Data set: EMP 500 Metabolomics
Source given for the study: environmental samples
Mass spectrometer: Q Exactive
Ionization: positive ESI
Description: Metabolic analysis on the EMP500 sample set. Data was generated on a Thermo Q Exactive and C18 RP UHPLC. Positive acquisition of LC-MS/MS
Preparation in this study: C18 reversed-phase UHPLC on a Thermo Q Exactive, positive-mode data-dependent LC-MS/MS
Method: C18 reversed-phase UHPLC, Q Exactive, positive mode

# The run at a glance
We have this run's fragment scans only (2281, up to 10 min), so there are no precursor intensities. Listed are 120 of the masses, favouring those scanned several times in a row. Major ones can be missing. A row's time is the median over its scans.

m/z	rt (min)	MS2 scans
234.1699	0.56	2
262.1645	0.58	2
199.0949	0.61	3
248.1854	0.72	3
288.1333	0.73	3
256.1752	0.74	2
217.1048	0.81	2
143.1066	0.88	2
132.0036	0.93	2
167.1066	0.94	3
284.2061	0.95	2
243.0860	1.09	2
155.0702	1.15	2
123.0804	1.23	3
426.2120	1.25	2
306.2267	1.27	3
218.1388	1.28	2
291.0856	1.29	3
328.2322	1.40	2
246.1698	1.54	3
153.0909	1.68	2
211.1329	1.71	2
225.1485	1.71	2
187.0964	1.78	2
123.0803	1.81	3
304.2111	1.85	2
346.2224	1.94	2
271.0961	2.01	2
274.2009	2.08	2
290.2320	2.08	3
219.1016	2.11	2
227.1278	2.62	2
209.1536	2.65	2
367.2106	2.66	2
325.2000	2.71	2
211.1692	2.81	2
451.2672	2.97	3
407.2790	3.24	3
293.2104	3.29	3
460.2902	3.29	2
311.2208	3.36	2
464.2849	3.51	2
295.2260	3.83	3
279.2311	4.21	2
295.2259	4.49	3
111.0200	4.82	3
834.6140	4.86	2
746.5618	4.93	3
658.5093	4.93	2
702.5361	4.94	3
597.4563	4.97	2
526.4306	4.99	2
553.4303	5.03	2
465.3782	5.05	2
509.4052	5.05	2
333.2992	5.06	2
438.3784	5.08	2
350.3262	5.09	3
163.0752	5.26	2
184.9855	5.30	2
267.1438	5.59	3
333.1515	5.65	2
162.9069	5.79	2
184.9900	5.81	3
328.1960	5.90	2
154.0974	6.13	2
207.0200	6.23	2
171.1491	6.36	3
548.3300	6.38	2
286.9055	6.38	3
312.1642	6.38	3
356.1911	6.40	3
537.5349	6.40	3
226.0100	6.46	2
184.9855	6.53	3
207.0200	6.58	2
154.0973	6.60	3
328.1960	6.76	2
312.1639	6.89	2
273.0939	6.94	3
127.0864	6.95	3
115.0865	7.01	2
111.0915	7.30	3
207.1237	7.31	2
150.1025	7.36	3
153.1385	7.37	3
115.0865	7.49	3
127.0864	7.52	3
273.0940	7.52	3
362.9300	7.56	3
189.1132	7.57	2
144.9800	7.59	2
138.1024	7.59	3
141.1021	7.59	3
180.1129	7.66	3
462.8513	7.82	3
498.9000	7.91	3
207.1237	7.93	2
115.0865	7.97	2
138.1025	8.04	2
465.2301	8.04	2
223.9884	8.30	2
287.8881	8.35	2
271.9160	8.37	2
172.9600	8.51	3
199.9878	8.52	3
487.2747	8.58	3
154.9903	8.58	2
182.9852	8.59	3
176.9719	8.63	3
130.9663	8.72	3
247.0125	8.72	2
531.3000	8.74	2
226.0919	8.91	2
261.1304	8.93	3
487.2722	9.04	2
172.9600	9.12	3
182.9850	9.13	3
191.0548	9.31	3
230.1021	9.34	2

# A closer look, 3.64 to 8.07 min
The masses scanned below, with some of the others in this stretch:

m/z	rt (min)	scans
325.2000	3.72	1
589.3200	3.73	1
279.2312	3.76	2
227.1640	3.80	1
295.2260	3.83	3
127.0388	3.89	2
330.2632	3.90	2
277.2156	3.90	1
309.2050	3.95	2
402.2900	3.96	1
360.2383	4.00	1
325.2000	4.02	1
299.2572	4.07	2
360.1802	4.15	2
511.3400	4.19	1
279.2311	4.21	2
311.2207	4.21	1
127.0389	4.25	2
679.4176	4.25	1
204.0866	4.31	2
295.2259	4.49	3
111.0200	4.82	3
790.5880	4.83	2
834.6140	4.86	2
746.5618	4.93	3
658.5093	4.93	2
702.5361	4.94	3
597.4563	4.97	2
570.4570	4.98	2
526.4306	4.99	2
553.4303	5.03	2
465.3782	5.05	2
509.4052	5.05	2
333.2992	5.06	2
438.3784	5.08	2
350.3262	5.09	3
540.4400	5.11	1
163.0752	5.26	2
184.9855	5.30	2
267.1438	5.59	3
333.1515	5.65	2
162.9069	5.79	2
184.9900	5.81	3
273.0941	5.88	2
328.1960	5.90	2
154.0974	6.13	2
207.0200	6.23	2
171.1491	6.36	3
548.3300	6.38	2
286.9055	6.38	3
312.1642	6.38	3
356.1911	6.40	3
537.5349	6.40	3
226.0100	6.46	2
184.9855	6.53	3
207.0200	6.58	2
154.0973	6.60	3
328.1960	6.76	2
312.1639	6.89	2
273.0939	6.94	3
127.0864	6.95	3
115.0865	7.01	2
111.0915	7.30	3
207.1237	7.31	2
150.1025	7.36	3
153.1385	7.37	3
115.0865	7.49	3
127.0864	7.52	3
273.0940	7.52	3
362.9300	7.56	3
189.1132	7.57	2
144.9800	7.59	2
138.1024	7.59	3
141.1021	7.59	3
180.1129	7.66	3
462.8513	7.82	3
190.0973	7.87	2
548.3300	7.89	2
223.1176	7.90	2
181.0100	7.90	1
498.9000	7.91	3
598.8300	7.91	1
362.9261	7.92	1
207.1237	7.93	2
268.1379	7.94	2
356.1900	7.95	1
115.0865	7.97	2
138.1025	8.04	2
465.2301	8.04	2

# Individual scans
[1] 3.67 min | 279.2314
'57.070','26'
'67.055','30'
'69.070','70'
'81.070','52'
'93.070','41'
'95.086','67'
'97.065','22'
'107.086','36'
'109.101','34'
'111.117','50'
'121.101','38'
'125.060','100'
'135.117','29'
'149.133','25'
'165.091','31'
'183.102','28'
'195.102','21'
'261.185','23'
Ion formula C18H31O2+; adduct and structure open.
Structure candidates for C18H30O2 [M+H]+, most likely first: 3,7,10,11-tetramethyldodeca-2,6,10-trienyl acetate, CC(=O)OCC=C(C)CCC=C(C)CCC(C)=C(C)C: 0.05; CCC=C(C)C(CC)OC(=O)C1C(C=C(C)C)C1(C)C: 0.04; CC(C=CCC(C)CC(C)=C(C)C)=CC(=O)OC(C)C: 0.03; other: 0.88
Peak assignments: m/z 165.091 C10H13O2+; m/z 149.133 C11H17+; m/z 135.117 C10H15+; m/z 125.060 C7H9O2+; m/z 121.101 C9H13+; m/z 111.117 C8H15+; m/z 109.101 C8H13+; m/z 107.086 C8H11+; m/z 97.065 C6H9O+; m/z 95.086 C7H11+; m/z 93.070 C7H9+; m/z 81.070 C6H9+; m/z 69.070 C5H9+; m/z 67.055 C5H7+; m/z 57.070 C4H9+

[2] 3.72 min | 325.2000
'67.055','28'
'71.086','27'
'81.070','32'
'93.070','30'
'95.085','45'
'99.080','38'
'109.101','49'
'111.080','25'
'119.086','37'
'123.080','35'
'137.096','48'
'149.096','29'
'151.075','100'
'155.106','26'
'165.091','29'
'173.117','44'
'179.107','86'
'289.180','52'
Ion formula C18H29O5+; adduct and structure open.
Peak assignments: m/z 289.180 C18H25O3+ (2 H2O lost); m/z 179.107 C11H15O2+; m/z 173.117 C9H17O3+; m/z 165.091 C10H13O2+; m/z 155.106 C9H15O2+; m/z 151.075 C9H11O2+; m/z 149.096 C10H13O+; m/z 137.096 C9H13O+; m/z 123.080 C8H11O+; m/z 119.086 C9H11+; m/z 111.080 C7H11O+; m/z 109.101 C8H13+; m/z 99.080 C6H11O+; m/z 95.085 C7H11+; m/z 93.070 C7H9+; m/z 81.070 C6H9+; m/z 71.086 C5H11+; m/z 67.055 C5H7+

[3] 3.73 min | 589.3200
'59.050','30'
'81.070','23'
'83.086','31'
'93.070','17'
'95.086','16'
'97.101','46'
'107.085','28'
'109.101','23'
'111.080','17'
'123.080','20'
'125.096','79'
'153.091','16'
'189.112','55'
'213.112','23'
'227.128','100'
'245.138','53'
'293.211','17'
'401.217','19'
Tentative composition C29H49O12+. Another ion of the same compound would help confirm this.
Peak assignments: m/z 401.217 C20H33O8+; m/z 293.211 C18H29O3+; m/z 245.138 C12H21O5+; m/z 227.128 C12H19O4+; m/z 213.112 C11H17O4+; m/z 189.112 C9H17O4+; m/z 153.091 C9H13O2+; m/z 125.096 C8H13O+; m/z 123.080 C8H11O+; m/z 111.080 C7H11O+; m/z 109.101 C8H13+; m/z 107.085 C8H11+; m/z 97.101 C7H13+; m/z 95.086 C7H11+; m/z 93.070 C7H9+; m/z 83.086 C6H11+; m/z 81.070 C6H9+; m/z 59.050 C3H7O+

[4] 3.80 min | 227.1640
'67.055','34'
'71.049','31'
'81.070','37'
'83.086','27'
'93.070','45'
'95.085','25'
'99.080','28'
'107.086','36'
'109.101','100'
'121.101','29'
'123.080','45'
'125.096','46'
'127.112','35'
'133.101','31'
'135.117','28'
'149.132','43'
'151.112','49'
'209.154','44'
Ion formula C13H23O3+; adduct and structure open.
Peak assignments: m/z 209.154 C13H21O2+ (H2O lost); m/z 151.112 C10H15O+ (C3H8O2 lost); m/z 149.132 C11H17+ (C2H6O3 lost); m/z 135.117 C10H15+ (C3H8O3 lost); m/z 133.101 C10H13+; m/z 127.112 C8H15O+; m/z 125.096 C8H13O+; m/z 123.080 C8H11O+; m/z 121.101 C9H13+; m/z 109.101 C8H13+; m/z 107.086 C8H11+; m/z 99.080 C6H11O+; m/z 95.085 C7H11+; m/z 93.070 C7H9+; m/z 83.086 C6H11+; m/z 81.070 C6H9+; m/z 71.049 C4H7O+; m/z 67.055 C5H7+

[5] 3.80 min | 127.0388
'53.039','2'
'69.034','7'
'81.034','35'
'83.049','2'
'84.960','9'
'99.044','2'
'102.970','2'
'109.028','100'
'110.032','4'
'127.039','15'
Ion formula C6H7O3+; adduct and structure open.
Peak assignments: m/z 127.039 C6H7O3+ (precursor); m/z 109.028 C6H5O2+ (H2O lost); m/z 81.034 C5H5O+ (CH2O2 lost); m/z 69.034 C4H5O+ (C2H2O2 lost)

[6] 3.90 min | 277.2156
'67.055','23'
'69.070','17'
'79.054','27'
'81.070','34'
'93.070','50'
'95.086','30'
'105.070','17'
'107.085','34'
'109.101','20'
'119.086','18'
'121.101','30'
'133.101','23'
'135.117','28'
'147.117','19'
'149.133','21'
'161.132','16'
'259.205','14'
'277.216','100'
Ion formula C18H29O2+; adduct and structure open.
Peak assignments: m/z 277.216 C18H29O2+ (precursor); m/z 259.205 C18H27O+ (H2O lost); m/z 161.132 C12H17+; m/z 149.133 C11H17+; m/z 147.117 C11H15+; m/z 135.117 C10H15+; m/z 133.101 C10H13+; m/z 121.101 C9H13+; m/z 119.086 C9H11+; m/z 109.101 C8H13+; m/z 107.085 C8H11+; m/z 105.070 C8H9+; m/z 95.086 C7H11+; m/z 93.070 C7H9+; m/z 81.070 C6H9+; m/z 79.054 C6H7+; m/z 69.070 C5H9+; m/z 67.055 C5H7+

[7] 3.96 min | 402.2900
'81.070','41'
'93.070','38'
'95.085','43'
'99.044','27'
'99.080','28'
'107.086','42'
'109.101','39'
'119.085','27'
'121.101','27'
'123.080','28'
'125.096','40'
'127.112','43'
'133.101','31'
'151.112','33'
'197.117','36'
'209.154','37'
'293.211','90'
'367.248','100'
By mass alone: 151.112 C10H15O+, 133.101 C10H13+, 127.112 C8H15O+, 125.096 C8H13O+, 123.080 C8H11O+, 121.101 C9H13+, 119.085 C9H11+, 109.101 C8H13+, 107.086 C8H11+, 99.080 C6H11O+, 99.044 C5H7O2+, 95.085 C7H11+, 93.070 C7H9+, 81.070 C6H9+. Formula: undetermined. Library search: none.

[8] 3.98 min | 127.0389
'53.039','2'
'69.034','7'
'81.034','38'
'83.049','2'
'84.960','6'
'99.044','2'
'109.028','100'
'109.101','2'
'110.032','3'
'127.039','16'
Ion formula C6H7O3+; adduct and structure open.
Peak assignments: m/z 127.039 C6H7O3+ (precursor); m/z 109.028 C6H5O2+ (H2O lost); m/z 81.034 C5H5O+ (CH2O2 lost); m/z 69.034 C4H5O+ (C2H2O2 lost)

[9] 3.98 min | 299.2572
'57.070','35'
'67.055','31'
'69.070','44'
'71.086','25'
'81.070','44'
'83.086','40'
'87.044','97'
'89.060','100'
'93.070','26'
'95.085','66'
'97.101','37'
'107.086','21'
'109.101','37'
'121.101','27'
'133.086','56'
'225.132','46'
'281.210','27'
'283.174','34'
Ion formula C18H35O3+; adduct and structure open.
Peak assignments: m/z 121.101 C9H13+; m/z 109.101 C8H13+; m/z 107.086 C8H11+; m/z 97.101 C7H13+; m/z 95.085 C7H11+; m/z 93.070 C7H9+; m/z 87.044 C4H7O2+; m/z 83.086 C6H11+; m/z 81.070 C6H9+; m/z 71.086 C5H11+; m/z 69.070 C5H9+; m/z 67.055 C5H7+; m/z 57.070 C4H9+

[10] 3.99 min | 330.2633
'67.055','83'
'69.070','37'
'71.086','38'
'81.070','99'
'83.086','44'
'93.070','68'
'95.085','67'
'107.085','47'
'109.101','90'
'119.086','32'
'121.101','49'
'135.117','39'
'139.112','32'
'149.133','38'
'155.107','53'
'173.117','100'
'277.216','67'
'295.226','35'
Likely formula C18H32O4 ([M+NH4]+, ion C18H36NO4+).
Peak assignments: m/z 295.226 C18H31O3+ (H2O + NH3 lost); m/z 277.216 C18H29O2+ (2 H2O + NH3 lost); m/z 173.117 C9H17O3+; m/z 155.107 C9H15O2+; m/z 149.133 C11H17+; m/z 139.112 C9H15O+; m/z 135.117 C10H15+; m/z 121.101 C9H13+; m/z 119.086 C9H11+; m/z 109.101 C8H13+; m/z 107.085 C8H11+; m/z 95.085 C7H11+; m/z 93.070 C7H9+; m/z 83.086 C6H11+; m/z 81.070 C6H9+; m/z 71.086 C5H11+; m/z 69.070 C5H9+; m/z 67.055 C5H7+

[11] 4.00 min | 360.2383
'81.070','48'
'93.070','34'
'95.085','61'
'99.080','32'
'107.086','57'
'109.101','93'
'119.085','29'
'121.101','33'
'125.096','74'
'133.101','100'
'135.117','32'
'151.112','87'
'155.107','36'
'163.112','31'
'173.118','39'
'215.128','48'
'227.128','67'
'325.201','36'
Ion formula C18H34NO6+; adduct and structure open.
Peak assignments: m/z 325.201 C18H29O5+ (H2O + NH3 lost); m/z 227.128 C12H19O4+; m/z 215.128 C11H19O4+; m/z 173.118 C9H17O3+; m/z 163.112 C11H15O+; m/z 155.107 C9H15O2+; m/z 151.112 C10H15O+; m/z 135.117 C10H15+; m/z 133.101 C10H13+; m/z 125.096 C8H13O+; m/z 121.101 C9H13+; m/z 119.085 C9H11+; m/z 109.101 C8H13+; m/z 107.086 C8H11+; m/z 99.080 C6H11O+; m/z 95.085 C7H11+; m/z 93.070 C7H9+; m/z 81.070 C6H9+

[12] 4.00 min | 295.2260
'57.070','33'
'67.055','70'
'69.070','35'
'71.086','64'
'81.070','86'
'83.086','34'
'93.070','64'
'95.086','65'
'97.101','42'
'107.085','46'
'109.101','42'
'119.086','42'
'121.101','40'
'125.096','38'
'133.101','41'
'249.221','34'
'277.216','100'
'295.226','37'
Appears at about the same time as scan 10, and the two masses fit one molecule, C18H32O4, as [M+NH4]+ there and [M+H-H2O]+ here. The ion is then C18H31O3+.
Peak assignments: m/z 295.226 C18H31O3+ (precursor); m/z 277.216 C18H29O2+ (H2O lost); m/z 249.221 C17H29O+ (CH2O2 lost); m/z 133.101 C10H13+; m/z 125.096 C8H13O+; m/z 121.101 C9H13+; m/z 119.086 C9H11+; m/z 109.101 C8H13+; m/z 107.085 C8H11+; m/z 97.101 C7H13+; m/z 95.086 C7H11+; m/z 93.070 C7H9+; m/z 83.086 C6H11+; m/z 81.070 C6H9+; m/z 71.086 C5H11+; m/z 69.070 C5H9+; m/z 67.055 C5H7+; m/z 57.070 C4H9+

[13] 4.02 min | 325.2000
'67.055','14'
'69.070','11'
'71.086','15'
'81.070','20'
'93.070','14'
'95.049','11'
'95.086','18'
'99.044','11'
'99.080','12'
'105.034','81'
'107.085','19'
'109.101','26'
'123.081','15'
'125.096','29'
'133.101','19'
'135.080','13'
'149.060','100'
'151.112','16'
Tentative composition C18H29O5+.
Peak assignments: m/z 151.112 C10H15O+; m/z 149.060 C9H9O2+; m/z 135.080 C9H11O+; m/z 133.101 C10H13+; m/z 125.096 C8H13O+; m/z 123.081 C8H11O+; m/z 109.101 C8H13+; m/z 107.085 C8H11+; m/z 105.034 C7H5O+; m/z 99.080 C6H11O+; m/z 99.044 C5H7O2+; m/z 95.086 C7H11+; m/z 95.049 C6H7O+; m/z 93.070 C7H9+; m/z 81.070 C6H9+; m/z 71.086 C5H11+; m/z 69.070 C5H9+; m/z 67.055 C5H7+

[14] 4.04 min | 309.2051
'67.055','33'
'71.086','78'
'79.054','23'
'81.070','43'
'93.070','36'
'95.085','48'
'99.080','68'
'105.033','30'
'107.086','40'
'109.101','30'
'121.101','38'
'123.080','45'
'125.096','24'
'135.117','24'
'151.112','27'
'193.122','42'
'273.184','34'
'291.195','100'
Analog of FA 18:3;O; mass difference +13.9793, +O -H2. Formula C18H28O4, [M+H]+. The scaffold is a hypothesis.
Peak assignments: m/z 291.195 C18H27O3+ (H2O lost); m/z 193.122 C12H17O2+; m/z 151.112 C10H15O+; m/z 135.117 C10H15+; m/z 125.096 C8H13O+; m/z 123.080 C8H11O+; m/z 121.101 C9H13+; m/z 109.101 C8H13+; m/z 107.086 C8H11+; m/z 105.033 C7H5O+; m/z 99.080 C6H11O+; m/z 95.085 C7H11+; m/z 93.070 C7H9+; m/z 81.070 C6H9+; m/z 79.054 C6H7+; m/z 71.086 C5H11+; m/z 67.055 C5H7+

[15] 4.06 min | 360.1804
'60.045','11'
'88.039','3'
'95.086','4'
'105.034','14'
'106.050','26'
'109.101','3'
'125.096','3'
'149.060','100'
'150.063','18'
Tentative composition C20H26NO5+.
Peak assignments: m/z 149.060 C9H9O2+; m/z 106.050 C3H8NO3+; m/z 105.034 C7H5O+; m/z 60.045 C2H6NO+

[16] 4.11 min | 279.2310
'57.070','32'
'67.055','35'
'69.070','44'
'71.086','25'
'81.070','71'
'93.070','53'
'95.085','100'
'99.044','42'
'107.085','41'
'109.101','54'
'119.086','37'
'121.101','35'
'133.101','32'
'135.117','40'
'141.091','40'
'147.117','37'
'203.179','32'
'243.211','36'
Ion formula C18H31O2+; adduct and structure open.
Peak assignments: m/z 243.211 C18H27+ (2 H2O lost); m/z 203.179 C15H23+ (C3H8O2 lost); m/z 147.117 C11H15+; m/z 141.091 C8H13O2+; m/z 135.117 C10H15+; m/z 133.101 C10H13+; m/z 121.101 C9H13+; m/z 119.086 C9H11+; m/z 109.101 C8H13+; m/z 107.085 C8H11+; m/z 99.044 C5H7O2+; m/z 95.085 C7H11+; m/z 93.070 C7H9+; m/z 81.070 C6H9+; m/z 71.086 C5H11+; m/z 69.070 C5H9+; m/z 67.055 C5H7+; m/z 57.070 C4H9+

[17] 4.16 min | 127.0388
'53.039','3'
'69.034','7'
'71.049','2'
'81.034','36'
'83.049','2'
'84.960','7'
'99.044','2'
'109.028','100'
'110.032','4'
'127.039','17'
Ion formula C6H7O3+; adduct and structure open.
Peak assignments: m/z 127.039 C6H7O3+ (precursor); m/z 109.028 C6H5O2+ (H2O lost); m/z 81.034 C5H5O+ (CH2O2 lost); m/z 69.034 C4H5O+ (C2H2O2 lost)

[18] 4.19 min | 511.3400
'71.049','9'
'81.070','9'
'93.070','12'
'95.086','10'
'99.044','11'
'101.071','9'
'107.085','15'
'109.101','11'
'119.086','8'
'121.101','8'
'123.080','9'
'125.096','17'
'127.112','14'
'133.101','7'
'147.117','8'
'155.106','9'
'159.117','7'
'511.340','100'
Tentative composition C30H48NaO5+. Another ion of the same compound would help confirm this.
Peak assignments: m/z 511.340 C30H48NaO5+ (precursor); m/z 159.117 C12H15+; m/z 155.106 C9H15O2+; m/z 147.117 C11H15+; m/z 133.101 C10H13+; m/z 127.112 C8H15O+; m/z 125.096 C8H13O+; m/z 123.080 C8H11O+; m/z 121.101 C9H13+; m/z 119.086 C9H11+; m/z 109.101 C8H13+; m/z 107.085 C8H11+; m/z 99.044 C5H7O2+; m/z 95.086 C7H11+; m/z 93.070 C7H9+; m/z 81.070 C6H9+; m/z 71.049 C4H7O+

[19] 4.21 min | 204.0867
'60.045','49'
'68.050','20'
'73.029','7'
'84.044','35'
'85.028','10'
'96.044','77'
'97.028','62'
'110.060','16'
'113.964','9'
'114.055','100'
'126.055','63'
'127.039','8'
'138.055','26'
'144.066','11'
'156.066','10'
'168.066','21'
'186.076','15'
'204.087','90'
Ion formula C8H14NO5+; adduct and structure open.
Peak assignments: m/z 204.087 C8H14NO5+ (precursor); m/z 186.076 C8H12NO4+ (H2O lost); m/z 168.066 C8H10NO3+ (2 H2O lost); m/z 156.066 C7H10NO3+ (CH4O2 lost); m/z 144.066 C6H10NO3+ (C2H4O2 lost); m/z 138.055 C7H8NO2+; m/z 127.039 C6H7O3+ (C2H7NO2 lost); m/z 126.055 C6H8NO2+ (C2H6O3 lost); m/z 114.055 C5H8NO2+ (C3H6O3 lost); m/z 110.060 C6H8NO+ (C2H6O4 lost); m/z 97.028 C5H5O2+; m/z 96.044 C5H6NO+; m/z 85.028 C4H5O2+; m/z 84.044 C4H6NO+; m/z 73.029 C3H5O2+; m/z 68.050 C4H6N+; m/z 60.045 C2H6NO+

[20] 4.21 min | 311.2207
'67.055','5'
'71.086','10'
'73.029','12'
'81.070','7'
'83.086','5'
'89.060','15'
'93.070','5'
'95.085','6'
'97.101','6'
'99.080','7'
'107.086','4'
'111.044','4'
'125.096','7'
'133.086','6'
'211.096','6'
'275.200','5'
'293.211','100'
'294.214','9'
Ion formula C18H31O4+; adduct and structure open.
Peak assignments: m/z 293.211 C18H29O3+ (H2O lost); m/z 275.200 C18H27O2+ (2 H2O lost); m/z 211.096 C11H15O4+; m/z 125.096 C8H13O+; m/z 111.044 C6H7O2+; m/z 107.086 C8H11+; m/z 99.080 C6H11O+; m/z 97.101 C7H13+; m/z 95.085 C7H11+; m/z 93.070 C7H9+; m/z 83.086 C6H11+; m/z 81.070 C6H9+; m/z 73.029 C3H5O2+; m/z 71.086 C5H11+; m/z 67.055 C5H7+

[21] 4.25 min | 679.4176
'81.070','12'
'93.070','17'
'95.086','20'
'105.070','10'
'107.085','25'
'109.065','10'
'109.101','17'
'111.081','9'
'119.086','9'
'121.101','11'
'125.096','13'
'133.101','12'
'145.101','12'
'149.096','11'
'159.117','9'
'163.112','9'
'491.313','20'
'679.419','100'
By mass alone: 163.112 C11H15O+, 159.117 C12H15+, 149.096 C10H13O+, 145.101 C11H13+, 133.101 C10H13+, 125.096 C8H13O+, 121.101 C9H13+, 119.086 C9H11+, 111.081 C7H11O+, 109.101 C8H13+, 109.065 C7H9O+, 107.085 C8H11+, 105.070 C8H9+, 95.086 C7H11+, 93.070 C7H9+, 81.070 C6H9+. Tentative formulas, best first: C34H64O11P+, score 0.36; C39H60NaO8+, score 0.08; C36H59N2O10+, score 0.08. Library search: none.

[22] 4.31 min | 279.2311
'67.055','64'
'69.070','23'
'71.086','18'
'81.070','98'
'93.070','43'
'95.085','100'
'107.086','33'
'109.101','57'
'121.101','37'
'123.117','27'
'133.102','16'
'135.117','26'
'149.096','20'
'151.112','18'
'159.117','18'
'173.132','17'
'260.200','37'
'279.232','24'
Ion formula C18H31O2+; adduct and structure open. Class: Fatty Acyls.
Peak assignments: m/z 279.232 C18H31O2+ (precursor); m/z 151.112 C10H15O+; m/z 149.096 C10H13O+; m/z 135.117 C10H15+; m/z 133.102 C10H13+; m/z 123.117 C9H15+; m/z 121.101 C9H13+; m/z 109.101 C8H13+; m/z 107.086 C8H11+; m/z 95.085 C7H11+; m/z 93.070 C7H9+; m/z 81.070 C6H9+; m/z 71.086 C5H11+; m/z 69.070 C5H9+; m/z 67.055 C5H7+

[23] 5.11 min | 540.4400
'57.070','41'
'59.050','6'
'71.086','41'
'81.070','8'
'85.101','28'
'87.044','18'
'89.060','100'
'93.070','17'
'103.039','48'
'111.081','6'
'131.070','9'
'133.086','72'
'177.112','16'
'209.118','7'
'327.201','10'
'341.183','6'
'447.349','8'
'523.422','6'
By mass alone: 133.086 C6H13O3+, 131.070 C6H11O3+, 111.081 C7H11O+, 103.039 C4H7O3+, 93.070 C7H9+, 89.060 C4H9O2+, 87.044 C4H7O2+, 85.101 C6H13+, 81.070 C6H9+, 71.086 C5H11+, 59.050 C3H7O+, 57.070 C4H9+. Formula: undetermined. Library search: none.

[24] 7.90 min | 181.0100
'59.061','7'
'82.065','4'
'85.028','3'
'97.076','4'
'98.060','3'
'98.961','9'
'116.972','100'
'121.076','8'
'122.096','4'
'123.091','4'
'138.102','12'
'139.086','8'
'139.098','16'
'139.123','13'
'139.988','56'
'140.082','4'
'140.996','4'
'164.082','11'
Formula: undetermined. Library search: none.

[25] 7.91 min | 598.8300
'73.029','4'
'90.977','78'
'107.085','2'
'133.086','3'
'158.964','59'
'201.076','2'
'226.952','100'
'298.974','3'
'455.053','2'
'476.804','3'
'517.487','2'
Reads as inorganic or metal-containing ion.

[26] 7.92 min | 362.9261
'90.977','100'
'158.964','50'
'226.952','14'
Reads as salt cluster ion.

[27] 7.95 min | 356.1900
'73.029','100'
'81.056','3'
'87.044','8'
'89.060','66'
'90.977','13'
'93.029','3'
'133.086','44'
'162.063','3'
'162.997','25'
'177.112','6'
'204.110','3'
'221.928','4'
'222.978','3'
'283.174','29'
Tentative composition C14H30NO9+.
Structure candidates for C14H26O9 [M+NH4]+, most likely first: O=COCCOCCOCCOCCOCCOCCOC=O (in silico): 0.09; O=C(O)CCOCCOCCOCCOCCOCCC(=O)O: 0.04; other: 0.87
Peak assignments: m/z 283.174 C12H27O7+ (C2H3NO2 lost); m/z 177.112 C8H17O4+; m/z 133.086 C6H13O3+; m/z 89.060 C4H9O2+; m/z 87.044 C4H7O2+; m/z 73.029 C3H5O2+

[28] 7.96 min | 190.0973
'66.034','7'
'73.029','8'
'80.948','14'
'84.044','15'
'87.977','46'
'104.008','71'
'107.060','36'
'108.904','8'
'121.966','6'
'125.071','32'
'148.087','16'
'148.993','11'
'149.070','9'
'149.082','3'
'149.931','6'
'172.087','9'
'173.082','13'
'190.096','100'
Losses from the precursor: H2O to 172.087, C2H2O to 148.087. By mass alone: 148.087 C8H10N3+, 107.060 C6H7N2+, 84.044 C4H6NO+, 66.034 C4H4N+. Formula: undetermined. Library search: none.

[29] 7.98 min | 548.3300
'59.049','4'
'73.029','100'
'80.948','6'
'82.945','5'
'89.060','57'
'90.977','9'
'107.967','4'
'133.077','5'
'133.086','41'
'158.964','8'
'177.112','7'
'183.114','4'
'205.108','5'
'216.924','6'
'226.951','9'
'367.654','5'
Likely formula C23H46O13 ([M+NH4]+, ion C23H50NO13+). Class: Carboxylic acids and derivatives.
Structure candidates for C23H46O13 [M+NH4]+, most likely first: O=COCCOCCOCCOCCOCCOCCOCCOCCOCCOCCOCCO (in silico): 0.20; other: 0.80
Peak assignments: m/z 205.108 C9H17O5+; m/z 177.112 C8H17O4+; m/z 133.086 C6H13O3+; m/z 89.060 C4H9O2+; m/z 73.029 C3H5O2+; m/z 59.049 C3H7O+

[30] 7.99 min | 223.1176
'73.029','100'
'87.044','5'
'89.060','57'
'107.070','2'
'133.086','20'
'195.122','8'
[M+H]+ of C9H18O6; best candidate, uncertain: 2-[2-[2-(2-hydroxyethoxy)ethoxy]ethoxy]ethyl formate, O=COCCOCCOCCOCCO. Class: Carboxylic acids and derivatives.
Structure candidates for C9H18O6 [M+H]+, most likely first: 2-[2-[2-(2-hydroxyethoxy)ethoxy]ethoxy]ethyl formate, O=COCCOCCOCCOCCO: 0.54; other: 0.46
Peak assignments: m/z 195.122 C8H19O5+ (CO lost); m/z 133.086 C6H13O3+ (C3H6O3 lost); m/z 89.060 C4H9O2+; m/z 87.044 C4H7O2+; m/z 73.029 C3H5O2+

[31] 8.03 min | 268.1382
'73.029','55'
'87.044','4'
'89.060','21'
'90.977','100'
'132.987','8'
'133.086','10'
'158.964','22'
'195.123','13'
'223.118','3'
By mass alone: 133.086 C6H13O3+, 89.060 C4H9O2+, 73.029 C3H5O2+. Formula: undetermined. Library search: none.

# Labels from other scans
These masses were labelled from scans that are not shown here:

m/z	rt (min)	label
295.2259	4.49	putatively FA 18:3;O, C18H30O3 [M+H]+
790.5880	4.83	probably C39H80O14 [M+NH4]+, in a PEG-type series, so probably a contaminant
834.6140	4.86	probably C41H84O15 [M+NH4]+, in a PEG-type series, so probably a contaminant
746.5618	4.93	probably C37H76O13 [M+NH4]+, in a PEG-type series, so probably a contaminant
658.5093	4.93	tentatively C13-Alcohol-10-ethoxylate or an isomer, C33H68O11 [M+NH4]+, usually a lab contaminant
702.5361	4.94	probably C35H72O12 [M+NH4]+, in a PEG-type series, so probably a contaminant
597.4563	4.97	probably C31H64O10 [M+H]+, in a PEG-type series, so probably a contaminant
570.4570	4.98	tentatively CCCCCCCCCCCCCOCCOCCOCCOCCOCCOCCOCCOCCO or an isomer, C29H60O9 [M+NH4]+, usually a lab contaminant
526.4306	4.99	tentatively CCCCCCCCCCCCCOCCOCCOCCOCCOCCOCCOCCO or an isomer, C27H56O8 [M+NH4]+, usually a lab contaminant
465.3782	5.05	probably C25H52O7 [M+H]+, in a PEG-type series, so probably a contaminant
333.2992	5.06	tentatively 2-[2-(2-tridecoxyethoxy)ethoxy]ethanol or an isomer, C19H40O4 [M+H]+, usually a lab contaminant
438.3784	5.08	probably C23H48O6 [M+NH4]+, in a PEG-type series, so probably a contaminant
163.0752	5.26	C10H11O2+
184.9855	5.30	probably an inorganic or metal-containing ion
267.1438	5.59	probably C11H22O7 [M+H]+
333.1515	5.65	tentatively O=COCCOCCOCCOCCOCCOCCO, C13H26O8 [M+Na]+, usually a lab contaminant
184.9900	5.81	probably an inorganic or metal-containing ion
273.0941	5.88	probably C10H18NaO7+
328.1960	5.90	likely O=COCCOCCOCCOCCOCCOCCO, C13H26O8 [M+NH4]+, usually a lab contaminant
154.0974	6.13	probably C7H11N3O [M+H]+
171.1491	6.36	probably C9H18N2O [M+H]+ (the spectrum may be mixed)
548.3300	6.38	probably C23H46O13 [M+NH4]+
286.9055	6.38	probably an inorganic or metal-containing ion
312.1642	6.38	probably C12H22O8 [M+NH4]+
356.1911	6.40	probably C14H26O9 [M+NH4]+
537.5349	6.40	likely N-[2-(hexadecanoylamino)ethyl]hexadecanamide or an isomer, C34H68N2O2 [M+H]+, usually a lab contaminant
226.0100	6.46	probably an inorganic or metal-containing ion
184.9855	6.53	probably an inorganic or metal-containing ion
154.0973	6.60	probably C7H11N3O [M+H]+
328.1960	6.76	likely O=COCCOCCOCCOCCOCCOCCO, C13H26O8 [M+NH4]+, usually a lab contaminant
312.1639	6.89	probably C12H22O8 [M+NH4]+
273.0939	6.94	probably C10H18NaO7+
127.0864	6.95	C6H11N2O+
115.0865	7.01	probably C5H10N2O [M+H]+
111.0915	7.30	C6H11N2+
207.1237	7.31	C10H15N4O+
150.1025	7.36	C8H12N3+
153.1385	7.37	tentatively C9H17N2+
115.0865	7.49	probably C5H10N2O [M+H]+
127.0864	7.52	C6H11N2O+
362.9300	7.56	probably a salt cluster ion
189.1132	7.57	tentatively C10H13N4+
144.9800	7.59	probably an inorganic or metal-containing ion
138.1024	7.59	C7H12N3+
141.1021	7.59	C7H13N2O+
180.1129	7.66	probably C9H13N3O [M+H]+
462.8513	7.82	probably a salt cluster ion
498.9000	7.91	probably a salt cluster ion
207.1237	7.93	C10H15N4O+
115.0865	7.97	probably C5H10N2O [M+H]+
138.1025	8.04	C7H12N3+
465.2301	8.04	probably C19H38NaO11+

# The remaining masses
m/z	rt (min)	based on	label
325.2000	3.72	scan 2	C18H29O5+
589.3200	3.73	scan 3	tentatively C29H49O12+
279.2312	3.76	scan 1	C18H31O2+
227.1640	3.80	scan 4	C13H23O3+
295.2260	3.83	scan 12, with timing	probably [M+H-H2O]+ of the molecule that gives 330.2632 (C18H32O4)
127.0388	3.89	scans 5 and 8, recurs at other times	C6H7O3+ (perhaps background, or a peak's tail)
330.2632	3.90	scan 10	probably C18H32O4 [M+NH4]+
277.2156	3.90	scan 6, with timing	probably [M+H-2H2O]+ of the molecule that gives 330.2632 (C18H32O4)
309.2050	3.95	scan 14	probably C18H28O4 [M+H]+
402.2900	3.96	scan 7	unknown
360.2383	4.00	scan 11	C18H34NO6+
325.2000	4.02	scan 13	tentatively C18H29O5+
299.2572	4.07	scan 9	C18H35O3+
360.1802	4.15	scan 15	tentatively C20H26NO5+
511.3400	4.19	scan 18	tentatively C30H48NaO5+
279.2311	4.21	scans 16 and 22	C18H31O2+
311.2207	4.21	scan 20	C18H31O4+
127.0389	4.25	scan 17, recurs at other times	C6H7O3+ (perhaps background, or a peak's tail)
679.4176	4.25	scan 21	unknown
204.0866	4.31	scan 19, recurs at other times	C8H14NO5+ (perhaps background, or a peak's tail)
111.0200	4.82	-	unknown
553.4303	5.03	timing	probably [M+H]+ of the molecule that gives 570.4570 (tentatively CCCCCCCCCCCCCOCCOCCOCCOCCOCCOCCOCCOCCO or an isomer), usually a lab contaminant
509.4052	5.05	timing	probably [M+H]+ of the molecule that gives 526.4306 (tentatively CCCCCCCCCCCCCOCCOCCOCCOCCOCCOCCOCCO or an isomer), usually a lab contaminant
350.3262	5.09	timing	probably [M+NH4]+ of the molecule that gives 333.2992 (tentatively 2-[2-(2-tridecoxyethoxy)ethoxy]ethanol or an isomer), usually a lab contaminant
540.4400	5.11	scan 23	unknown
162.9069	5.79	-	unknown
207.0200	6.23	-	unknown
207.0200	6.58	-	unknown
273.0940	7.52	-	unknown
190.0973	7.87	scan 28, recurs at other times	unknown (perhaps background, or a peak's tail)
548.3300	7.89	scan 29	probably C23H46O13 [M+NH4]+
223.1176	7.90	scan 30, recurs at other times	tentatively 2-[2-[2-(2-hydroxyethoxy)ethoxy]ethoxy]ethyl formate, C9H18O6 [M+H]+, usually a lab contaminant (perhaps background, or a peak's tail)
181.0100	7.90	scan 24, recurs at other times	unknown (perhaps background, or a peak's tail)
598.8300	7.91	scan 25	probably an inorganic or metal-containing ion
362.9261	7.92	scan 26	probably a salt cluster ion
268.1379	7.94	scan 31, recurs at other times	unknown (perhaps background, or a peak's tail)
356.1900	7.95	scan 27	tentatively C14H30NO9+

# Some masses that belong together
- At 3.90 min, 3 masses probably come from one molecule, C18H32O4: 330.2632 [M+NH4]+, 295.2260 [M+H-H2O]+ and 277.2156 [M+H-2H2O]+.
- At 4.98 min, 2 masses probably come from one molecule, tentatively CCCCCCCCCCCCCOCCOCCOCCOCCOCCOCCOCCOCCO or an isomer (C29H60O9), usually a lab contaminant: 570.4570 [M+NH4]+ and 553.4303 [M+H]+.
- At 4.99 min, 2 masses probably come from one molecule, tentatively CCCCCCCCCCCCCOCCOCCOCCOCCOCCOCCOCCO or an isomer (C27H56O8), usually a lab contaminant: 526.4306 [M+NH4]+ and 509.4052 [M+H]+.
- At 5.06 min, 2 masses probably come from one molecule, tentatively 2-[2-(2-tridecoxyethoxy)ethoxy]ethanol or an isomer (C19H40O4), usually a lab contaminant: 333.2992 [M+H]+ and 350.3262 [M+NH4]+.